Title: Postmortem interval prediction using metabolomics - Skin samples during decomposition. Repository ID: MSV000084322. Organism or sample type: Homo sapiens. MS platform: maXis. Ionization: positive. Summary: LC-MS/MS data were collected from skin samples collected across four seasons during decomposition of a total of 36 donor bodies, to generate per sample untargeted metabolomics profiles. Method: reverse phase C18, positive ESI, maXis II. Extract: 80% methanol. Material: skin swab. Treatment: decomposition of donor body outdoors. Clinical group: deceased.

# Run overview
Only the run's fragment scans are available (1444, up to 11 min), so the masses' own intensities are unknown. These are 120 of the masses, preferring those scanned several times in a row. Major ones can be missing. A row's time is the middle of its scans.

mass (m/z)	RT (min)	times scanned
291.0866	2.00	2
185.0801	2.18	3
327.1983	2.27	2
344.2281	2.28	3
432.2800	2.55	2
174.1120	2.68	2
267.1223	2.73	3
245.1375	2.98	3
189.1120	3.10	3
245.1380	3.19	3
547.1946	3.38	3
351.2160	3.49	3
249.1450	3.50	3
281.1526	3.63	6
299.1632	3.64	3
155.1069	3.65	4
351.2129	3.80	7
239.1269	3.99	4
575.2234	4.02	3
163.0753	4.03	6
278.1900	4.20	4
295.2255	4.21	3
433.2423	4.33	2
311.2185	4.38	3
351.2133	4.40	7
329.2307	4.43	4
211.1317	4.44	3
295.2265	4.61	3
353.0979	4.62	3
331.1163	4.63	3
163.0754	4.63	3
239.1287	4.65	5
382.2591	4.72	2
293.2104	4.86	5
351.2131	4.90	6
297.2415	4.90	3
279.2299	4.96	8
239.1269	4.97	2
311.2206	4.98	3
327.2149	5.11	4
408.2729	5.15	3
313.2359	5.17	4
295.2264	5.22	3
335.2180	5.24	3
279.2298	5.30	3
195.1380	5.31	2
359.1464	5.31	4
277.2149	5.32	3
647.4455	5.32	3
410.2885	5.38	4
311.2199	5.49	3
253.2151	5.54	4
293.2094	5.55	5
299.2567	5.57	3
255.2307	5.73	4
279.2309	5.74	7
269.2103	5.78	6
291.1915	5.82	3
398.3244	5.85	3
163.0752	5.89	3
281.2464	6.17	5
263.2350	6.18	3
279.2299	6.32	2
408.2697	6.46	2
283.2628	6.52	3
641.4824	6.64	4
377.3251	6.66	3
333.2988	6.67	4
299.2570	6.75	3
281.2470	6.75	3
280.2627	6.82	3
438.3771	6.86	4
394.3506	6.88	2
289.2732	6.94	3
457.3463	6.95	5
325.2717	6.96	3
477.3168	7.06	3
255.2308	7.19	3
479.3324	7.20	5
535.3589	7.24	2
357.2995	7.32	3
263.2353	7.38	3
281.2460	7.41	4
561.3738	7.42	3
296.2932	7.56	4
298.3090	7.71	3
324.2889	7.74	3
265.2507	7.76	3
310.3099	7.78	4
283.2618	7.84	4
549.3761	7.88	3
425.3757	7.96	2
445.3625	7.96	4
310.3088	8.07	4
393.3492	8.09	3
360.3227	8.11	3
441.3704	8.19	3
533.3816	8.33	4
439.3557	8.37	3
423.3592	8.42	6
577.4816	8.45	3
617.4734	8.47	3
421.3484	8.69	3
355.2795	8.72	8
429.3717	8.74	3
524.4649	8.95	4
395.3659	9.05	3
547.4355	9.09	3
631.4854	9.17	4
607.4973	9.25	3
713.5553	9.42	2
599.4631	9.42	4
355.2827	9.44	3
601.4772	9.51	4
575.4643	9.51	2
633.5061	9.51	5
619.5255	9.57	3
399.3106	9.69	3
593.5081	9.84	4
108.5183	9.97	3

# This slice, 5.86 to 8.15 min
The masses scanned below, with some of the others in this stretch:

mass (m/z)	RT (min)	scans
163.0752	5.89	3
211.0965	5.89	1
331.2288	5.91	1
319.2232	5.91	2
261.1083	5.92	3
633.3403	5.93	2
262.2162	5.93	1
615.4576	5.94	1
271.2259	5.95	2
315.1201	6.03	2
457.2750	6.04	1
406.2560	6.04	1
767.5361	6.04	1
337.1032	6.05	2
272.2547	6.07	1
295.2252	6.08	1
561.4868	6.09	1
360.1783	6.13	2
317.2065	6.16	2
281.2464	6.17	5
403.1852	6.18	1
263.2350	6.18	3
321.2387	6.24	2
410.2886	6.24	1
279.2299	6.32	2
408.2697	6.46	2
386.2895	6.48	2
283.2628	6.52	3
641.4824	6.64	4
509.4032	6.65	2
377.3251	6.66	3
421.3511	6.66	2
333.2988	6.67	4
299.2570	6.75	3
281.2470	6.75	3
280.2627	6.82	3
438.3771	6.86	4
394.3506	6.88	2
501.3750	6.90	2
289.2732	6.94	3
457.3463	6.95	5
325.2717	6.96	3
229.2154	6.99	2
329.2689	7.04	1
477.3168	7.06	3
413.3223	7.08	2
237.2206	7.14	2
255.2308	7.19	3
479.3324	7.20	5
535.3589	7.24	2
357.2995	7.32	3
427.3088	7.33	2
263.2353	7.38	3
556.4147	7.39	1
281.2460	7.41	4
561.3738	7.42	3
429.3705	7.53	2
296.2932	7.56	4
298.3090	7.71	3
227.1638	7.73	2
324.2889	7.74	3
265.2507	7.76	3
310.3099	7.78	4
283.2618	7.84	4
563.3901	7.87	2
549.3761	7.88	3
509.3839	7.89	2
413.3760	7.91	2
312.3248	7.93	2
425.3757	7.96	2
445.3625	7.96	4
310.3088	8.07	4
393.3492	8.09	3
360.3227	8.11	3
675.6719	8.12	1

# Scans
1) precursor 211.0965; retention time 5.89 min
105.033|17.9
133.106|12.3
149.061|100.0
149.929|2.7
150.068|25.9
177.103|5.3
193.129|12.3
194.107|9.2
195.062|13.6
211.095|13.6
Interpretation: [M+H]+ of C11H14O4; best candidate, uncertain: 2-(2-Hydroxyethoxy)ethyl benzoate, O=C(OCCOCCO)c1ccccc1.
Peak formulas, by exact mass:
  211.095 C11H15O4+ precursor
  149.061 C9H9O2+
  105.033 C7H5O+
Candidates for C11H14O4 [M+H]+, with the chance of each:
  2-(2-Hydroxyethoxy)ethyl benzoate, O=C(OCCOCCO)c1ccccc1, p=69%
  other, p=31%

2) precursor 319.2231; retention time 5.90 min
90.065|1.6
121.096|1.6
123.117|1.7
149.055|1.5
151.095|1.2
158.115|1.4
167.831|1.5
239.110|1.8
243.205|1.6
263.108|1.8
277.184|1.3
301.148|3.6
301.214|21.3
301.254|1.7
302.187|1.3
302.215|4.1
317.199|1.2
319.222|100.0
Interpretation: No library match. Formula candidates: C15H31N2O5+, score 0.42. Mass differences fit H2O to 301.214.

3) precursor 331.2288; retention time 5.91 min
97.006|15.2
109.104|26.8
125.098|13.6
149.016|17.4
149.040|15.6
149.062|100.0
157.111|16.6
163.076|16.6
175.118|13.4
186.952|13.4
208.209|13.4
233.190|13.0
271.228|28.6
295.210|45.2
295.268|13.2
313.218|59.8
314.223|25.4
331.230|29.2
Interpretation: Ion formula C21H31O3+; adduct and structure open. This scan alone may not settle the call.

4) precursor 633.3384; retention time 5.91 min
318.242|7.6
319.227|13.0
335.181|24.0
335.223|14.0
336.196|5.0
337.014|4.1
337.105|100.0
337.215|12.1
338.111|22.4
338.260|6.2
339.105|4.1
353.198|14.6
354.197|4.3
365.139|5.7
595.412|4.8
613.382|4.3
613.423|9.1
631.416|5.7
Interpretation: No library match. Formula candidates: C38H49O8+, score 0.14.

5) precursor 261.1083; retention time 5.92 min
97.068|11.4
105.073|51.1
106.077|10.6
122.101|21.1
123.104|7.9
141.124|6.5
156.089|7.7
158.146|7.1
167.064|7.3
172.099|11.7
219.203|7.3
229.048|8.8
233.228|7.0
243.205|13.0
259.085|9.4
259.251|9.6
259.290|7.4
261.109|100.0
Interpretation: Ion formula C13H18NaO4+; adduct and structure open. Another ion of the same compound would help confirm this.

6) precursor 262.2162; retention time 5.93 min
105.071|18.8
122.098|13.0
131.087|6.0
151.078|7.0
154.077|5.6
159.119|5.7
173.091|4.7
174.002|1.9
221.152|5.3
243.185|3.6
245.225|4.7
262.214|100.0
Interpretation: Tentative composition C17H28NO+. This scan alone may not settle the call.
Peak formulas, by exact mass:
  262.214 C17H28NO+ precursor
  131.087 C10H11+
  122.098 C8H12N+
  105.071 C8H9+
Candidates for C17H27NO [M+H]+, with the chance of each:
  N-(2-phenylethyl)nonanamide, CCCCCCCCC(=O)NCCc1ccccc1 (in silico), p=13%
  other, p=87%

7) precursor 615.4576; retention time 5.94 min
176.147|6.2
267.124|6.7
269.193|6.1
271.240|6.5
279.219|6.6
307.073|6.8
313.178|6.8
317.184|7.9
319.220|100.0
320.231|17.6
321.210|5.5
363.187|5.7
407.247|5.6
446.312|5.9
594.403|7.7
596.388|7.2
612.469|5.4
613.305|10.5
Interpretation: Ion formula C36H64NaO6+; adduct and structure open. This scan alone may not settle the call. Much of the strong signal is not assigned to this ion.

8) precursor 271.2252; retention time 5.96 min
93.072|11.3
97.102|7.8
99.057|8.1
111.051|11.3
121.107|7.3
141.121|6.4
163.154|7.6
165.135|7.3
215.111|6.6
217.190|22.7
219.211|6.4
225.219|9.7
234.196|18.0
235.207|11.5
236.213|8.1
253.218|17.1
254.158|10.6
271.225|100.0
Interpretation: Tentative composition C16H31O3+. This scan alone may not settle the call.

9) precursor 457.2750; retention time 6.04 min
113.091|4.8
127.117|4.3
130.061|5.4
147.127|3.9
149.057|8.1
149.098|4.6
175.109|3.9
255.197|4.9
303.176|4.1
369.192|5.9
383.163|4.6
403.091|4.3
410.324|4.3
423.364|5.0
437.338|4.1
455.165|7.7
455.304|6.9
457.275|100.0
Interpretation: Tentative composition C22H42NaO8+. Another ion of the same compound would help confirm this.

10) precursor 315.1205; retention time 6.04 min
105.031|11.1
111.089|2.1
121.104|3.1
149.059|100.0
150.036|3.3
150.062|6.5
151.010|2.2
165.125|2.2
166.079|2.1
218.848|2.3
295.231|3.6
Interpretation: Likely Diethylene glycol dibenzoate, O=C(OCCOCCOC(=O)c1ccccc1)c1ccccc1 (C18H18O5, [M+H]+). This scan alone may not settle the call.
Peak formulas, by exact mass:
  149.059 C9H9O2+
Candidates for C18H18O5 [M+H]+, with the chance of each:
  Diethylene glycol dibenzoate, O=C(OCCOCCOC(=O)c1ccccc1)c1ccccc1, p=87%
  other, p=13%

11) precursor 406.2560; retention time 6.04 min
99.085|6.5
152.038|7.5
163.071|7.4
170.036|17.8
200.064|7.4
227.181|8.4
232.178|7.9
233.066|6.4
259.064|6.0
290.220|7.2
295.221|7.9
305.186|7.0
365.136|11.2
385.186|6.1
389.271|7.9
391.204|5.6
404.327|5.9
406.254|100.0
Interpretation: Ion formula C21H37NNaO5+; adduct and structure open. Another ion of the same compound would help confirm this.

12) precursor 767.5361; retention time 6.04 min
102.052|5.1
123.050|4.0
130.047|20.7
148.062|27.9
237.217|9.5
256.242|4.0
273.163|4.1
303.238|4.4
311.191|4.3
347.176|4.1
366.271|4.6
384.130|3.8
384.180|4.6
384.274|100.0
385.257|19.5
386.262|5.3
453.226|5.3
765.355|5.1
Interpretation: Tentative composition C42H75N2O10+. Another ion of the same compound would help confirm this.
Peak formulas, by exact mass:
  453.226 C22H33N2O8+
  384.274 C21H38NO5+
  384.180 C22H26NO5+
  273.163 C21H21+
  148.062 C5H10NO4+

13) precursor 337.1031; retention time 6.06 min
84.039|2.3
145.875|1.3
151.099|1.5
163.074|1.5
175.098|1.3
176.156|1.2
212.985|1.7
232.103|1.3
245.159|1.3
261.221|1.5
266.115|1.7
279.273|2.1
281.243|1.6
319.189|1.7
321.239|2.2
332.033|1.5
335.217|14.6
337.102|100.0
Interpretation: Tentative composition C18H18NaO5+. Another ion of the same compound would help confirm this.

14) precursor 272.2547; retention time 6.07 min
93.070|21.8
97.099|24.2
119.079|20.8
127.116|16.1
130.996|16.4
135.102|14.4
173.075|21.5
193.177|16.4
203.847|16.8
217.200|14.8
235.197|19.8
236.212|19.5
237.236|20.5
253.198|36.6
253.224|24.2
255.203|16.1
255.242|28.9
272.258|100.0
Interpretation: Tentative composition C16H34NO2+. This scan alone may not settle the call. Much of the strong signal is not assigned to this ion.

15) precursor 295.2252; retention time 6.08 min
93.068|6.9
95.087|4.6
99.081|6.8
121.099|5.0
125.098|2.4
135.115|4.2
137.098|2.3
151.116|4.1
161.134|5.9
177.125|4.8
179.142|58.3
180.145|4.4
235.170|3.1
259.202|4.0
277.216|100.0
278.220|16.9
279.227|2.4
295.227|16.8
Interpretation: Lipid FA 18:3;O (C18H30O3, [M+H]+), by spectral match. Only the carbons, unsaturation and extra oxygens of the chain are known.
Peak formulas, by exact mass:
  295.227 C18H31O3+ precursor
  277.216 C18H29O2+
  235.170 C15H23O2+
  179.142 C12H19O+
  161.134 C12H17+
  137.098 C9H13O+
  99.081 C6H11O+
  95.087 C7H11+

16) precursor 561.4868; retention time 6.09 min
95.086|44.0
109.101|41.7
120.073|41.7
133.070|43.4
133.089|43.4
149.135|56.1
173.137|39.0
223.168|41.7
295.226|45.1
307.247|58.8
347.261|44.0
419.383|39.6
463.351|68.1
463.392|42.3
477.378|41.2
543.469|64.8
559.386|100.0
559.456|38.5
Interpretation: Tentative composition C36H65O4+. Another ion of the same compound would help confirm this.

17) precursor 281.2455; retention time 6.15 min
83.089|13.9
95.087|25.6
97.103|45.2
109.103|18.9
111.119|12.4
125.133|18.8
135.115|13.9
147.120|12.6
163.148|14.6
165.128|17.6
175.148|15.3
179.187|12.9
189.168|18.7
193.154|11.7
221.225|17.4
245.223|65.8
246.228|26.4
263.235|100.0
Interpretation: Ion formula C18H33O2+; adduct and structure open. This scan alone may not settle the call.

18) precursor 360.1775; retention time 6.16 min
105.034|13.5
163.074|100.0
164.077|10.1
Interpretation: [M+NH4]+ of C20H22O5; best candidate, uncertain: Di(propylene glycol) dibenzoate, CC(COCC(C)OC(=O)c1ccccc1)OC(=O)c1ccccc1.
Peak formulas, by exact mass:
  163.074 C10H11O2+
  105.034 C7H5O+
Candidates for C20H22O5 [M+NH4]+, with the chance of each:
  Di(propylene glycol) dibenzoate, CC(COCC(C)OC(=O)c1ccccc1)OC(=O)c1ccccc1, p=63%
  2-(2-benzoyloxypropoxy)propyl benzoate, CC(COC(=O)c1ccccc1)OCC(C)OC(=O)c1ccccc1, p=14%
  2-(1-benzoyloxypropan-2-yloxy)propyl benzoate, CC(COC(=O)c1ccccc1)OC(C)COC(=O)c1ccccc1, p=6%
  3-(3-benzoyloxypropoxy)propyl benzoate, O=C(OCCCOCCCOC(=O)c1ccccc1)c1ccccc1, p=4%
  other, p=13%

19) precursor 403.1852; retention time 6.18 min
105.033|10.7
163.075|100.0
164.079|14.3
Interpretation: Tentative composition C21H27N2O6+.
Peak formulas, by exact mass:
  163.075 C10H11O2+
  105.033 C7H5O+

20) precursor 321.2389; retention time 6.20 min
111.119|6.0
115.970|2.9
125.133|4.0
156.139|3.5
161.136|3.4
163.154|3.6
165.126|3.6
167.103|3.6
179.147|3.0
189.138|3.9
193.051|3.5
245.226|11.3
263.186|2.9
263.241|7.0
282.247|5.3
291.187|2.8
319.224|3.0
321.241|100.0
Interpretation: Tentative composition C20H33O3+. This scan alone may not settle the call.

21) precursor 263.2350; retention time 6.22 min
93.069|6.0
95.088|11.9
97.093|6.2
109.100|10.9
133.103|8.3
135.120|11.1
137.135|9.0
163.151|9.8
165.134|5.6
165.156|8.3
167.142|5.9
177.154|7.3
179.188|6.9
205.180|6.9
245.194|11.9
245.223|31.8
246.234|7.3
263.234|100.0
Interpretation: Tentative composition C18H31O+.

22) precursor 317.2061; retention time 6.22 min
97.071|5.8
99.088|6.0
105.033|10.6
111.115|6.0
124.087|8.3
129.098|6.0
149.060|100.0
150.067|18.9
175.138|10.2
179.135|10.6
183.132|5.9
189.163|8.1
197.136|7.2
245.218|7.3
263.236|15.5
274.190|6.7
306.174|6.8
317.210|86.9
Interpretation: Elutes with scan 15, and together they fit one molecule, C18H30O3, as [M+H]+ there and [M+Na]+ here. The ion is then C18H30NaO3+.
Peak formulas, by exact mass:
  317.210 C18H30NaO3+ precursor
  149.060 C9H9O2+
  105.033 C7H5O+

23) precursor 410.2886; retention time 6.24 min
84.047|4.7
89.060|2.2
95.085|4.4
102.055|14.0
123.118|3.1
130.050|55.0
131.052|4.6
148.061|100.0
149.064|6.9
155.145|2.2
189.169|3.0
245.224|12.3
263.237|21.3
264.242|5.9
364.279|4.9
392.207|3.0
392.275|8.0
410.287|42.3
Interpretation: Ion C23H40NO5+, likely [M+H]+ of C23H39NO5; structure open.
Peak formulas, by exact mass:
  410.287 C23H40NO5+ precursor
  263.237 C18H31O+
  148.061 C5H10NO4+
  130.050 C5H8NO3+
  102.055 C4H8NO2+
  95.085 C7H11+

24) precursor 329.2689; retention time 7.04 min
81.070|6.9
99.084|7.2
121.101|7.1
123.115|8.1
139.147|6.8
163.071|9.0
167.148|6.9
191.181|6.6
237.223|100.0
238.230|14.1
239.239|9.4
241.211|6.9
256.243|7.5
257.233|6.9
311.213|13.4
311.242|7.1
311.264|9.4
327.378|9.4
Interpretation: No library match. Formula candidates: C19H37O4+, score 0.40. By mass alone: 139.147 C10H19+.

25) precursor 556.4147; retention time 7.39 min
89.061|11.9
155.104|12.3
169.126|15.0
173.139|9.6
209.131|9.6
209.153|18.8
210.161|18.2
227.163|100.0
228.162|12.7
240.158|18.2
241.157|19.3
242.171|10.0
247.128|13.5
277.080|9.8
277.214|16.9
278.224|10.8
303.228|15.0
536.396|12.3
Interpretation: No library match. Formula: undetermined. By mass alone: 89.061 C4H9O2+.

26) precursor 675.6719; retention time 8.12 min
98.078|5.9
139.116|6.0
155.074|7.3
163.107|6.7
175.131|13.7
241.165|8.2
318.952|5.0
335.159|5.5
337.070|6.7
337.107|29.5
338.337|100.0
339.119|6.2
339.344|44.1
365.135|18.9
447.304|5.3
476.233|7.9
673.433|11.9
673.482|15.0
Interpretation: Tentative composition C44H87N2O2+. Another ion of the same compound would help confirm this. Much of the strong signal is not assigned to this ion.

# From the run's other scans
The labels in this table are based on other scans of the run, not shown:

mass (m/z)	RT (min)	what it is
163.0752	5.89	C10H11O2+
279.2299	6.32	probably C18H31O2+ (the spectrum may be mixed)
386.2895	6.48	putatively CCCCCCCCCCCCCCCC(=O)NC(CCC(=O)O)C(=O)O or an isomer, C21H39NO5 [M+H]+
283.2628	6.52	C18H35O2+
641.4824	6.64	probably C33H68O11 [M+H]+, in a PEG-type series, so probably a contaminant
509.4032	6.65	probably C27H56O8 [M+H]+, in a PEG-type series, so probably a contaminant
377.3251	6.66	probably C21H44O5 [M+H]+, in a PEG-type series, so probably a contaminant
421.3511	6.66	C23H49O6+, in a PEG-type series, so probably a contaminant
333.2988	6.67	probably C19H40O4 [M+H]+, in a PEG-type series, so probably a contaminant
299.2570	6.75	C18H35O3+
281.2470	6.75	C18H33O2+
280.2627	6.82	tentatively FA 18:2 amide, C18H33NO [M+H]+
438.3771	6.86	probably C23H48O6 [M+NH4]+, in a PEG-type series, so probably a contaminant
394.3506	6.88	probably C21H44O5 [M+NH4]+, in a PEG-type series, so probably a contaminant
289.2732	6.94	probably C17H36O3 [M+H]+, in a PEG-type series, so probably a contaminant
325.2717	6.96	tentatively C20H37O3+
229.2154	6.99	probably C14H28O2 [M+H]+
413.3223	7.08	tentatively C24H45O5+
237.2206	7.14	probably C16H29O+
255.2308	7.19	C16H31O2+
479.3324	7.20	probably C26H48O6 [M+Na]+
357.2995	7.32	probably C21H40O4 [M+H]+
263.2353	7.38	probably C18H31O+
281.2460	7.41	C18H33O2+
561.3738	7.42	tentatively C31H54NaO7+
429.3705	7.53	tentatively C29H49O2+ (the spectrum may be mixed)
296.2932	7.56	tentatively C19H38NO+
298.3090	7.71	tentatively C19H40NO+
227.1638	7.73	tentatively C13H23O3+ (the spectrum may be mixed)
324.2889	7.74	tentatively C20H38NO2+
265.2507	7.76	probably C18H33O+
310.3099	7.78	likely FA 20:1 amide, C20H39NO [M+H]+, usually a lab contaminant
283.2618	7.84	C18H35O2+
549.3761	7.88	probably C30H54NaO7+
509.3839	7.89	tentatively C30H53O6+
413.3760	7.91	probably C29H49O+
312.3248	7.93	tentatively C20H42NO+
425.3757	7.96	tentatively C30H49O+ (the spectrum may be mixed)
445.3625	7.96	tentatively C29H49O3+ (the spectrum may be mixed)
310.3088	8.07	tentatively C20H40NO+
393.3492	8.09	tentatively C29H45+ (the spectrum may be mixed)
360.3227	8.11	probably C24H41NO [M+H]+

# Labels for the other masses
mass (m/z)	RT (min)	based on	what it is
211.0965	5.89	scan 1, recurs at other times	tentatively 2-(2-Hydroxyethoxy)ethyl benzoate, C11H14O4 [M+H]+, usually a lab contaminant (perhaps background, or a peak's tail)
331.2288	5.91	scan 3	probably C21H31O3+
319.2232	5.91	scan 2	unassigned
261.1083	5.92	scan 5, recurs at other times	probably C13H18NaO4+ (perhaps background, or a peak's tail)
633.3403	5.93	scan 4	unassigned
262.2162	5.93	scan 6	tentatively C17H28NO+
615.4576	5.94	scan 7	probably C36H64NaO6+ (the spectrum may be mixed)
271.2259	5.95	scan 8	tentatively C16H31O3+
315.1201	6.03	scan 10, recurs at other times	likely Diethylene glycol dibenzoate, C18H18O5 [M+H]+, usually a lab contaminant (perhaps background, or a peak's tail)
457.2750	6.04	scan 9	tentatively C22H42NaO8+
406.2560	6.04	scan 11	probably C21H37NNaO5+
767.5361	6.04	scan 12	tentatively C42H75N2O10+
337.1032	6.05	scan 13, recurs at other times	tentatively C18H18NaO5+ (perhaps background, or a peak's tail)
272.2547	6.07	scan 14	tentatively C16H34NO2+ (the spectrum may be mixed)
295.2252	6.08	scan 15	putatively FA 18:3;O, C18H30O3 [M+H]+
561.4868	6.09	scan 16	tentatively C36H65O4+
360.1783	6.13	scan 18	tentatively Di(propylene glycol) dibenzoate, C20H22O5 [M+NH4]+, usually a lab contaminant
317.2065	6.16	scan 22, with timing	probably [M+Na]+ of the molecule that gives 295.2252 (putatively FA 18:3;O)
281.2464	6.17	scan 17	probably C18H33O2+
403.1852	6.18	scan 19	tentatively C21H27N2O6+
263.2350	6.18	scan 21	tentatively C18H31O+
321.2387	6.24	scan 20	tentatively C20H33O3+
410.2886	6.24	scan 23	probably C23H39NO5 [M+H]+
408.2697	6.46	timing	probably [M+Na]+ of the molecule that gives 386.2895 (putatively CCCCCCCCCCCCCCCC(=O)NC(CCC(=O)O)C(=O)O or an isomer)
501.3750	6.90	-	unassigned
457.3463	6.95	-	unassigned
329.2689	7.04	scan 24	unassigned
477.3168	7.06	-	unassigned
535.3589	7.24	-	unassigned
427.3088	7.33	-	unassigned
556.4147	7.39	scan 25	unassigned
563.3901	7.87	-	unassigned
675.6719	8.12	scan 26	tentatively C44H87N2O2+ (the spectrum may be mixed)

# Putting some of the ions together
- At 6.08 min, 2 masses probably come from one molecule, putatively FA 18:3;O (C18H30O3): 295.2252 [M+H]+ and 317.2065 [M+Na]+.
- At 6.48 min, 2 masses probably come from one molecule, putatively CCCCCCCCCCCCCCCC(=O)NC(CCC(=O)O)C(=O)O or an isomer (C21H39NO5): 386.2895 [M+H]+ and 408.2697 [M+Na]+.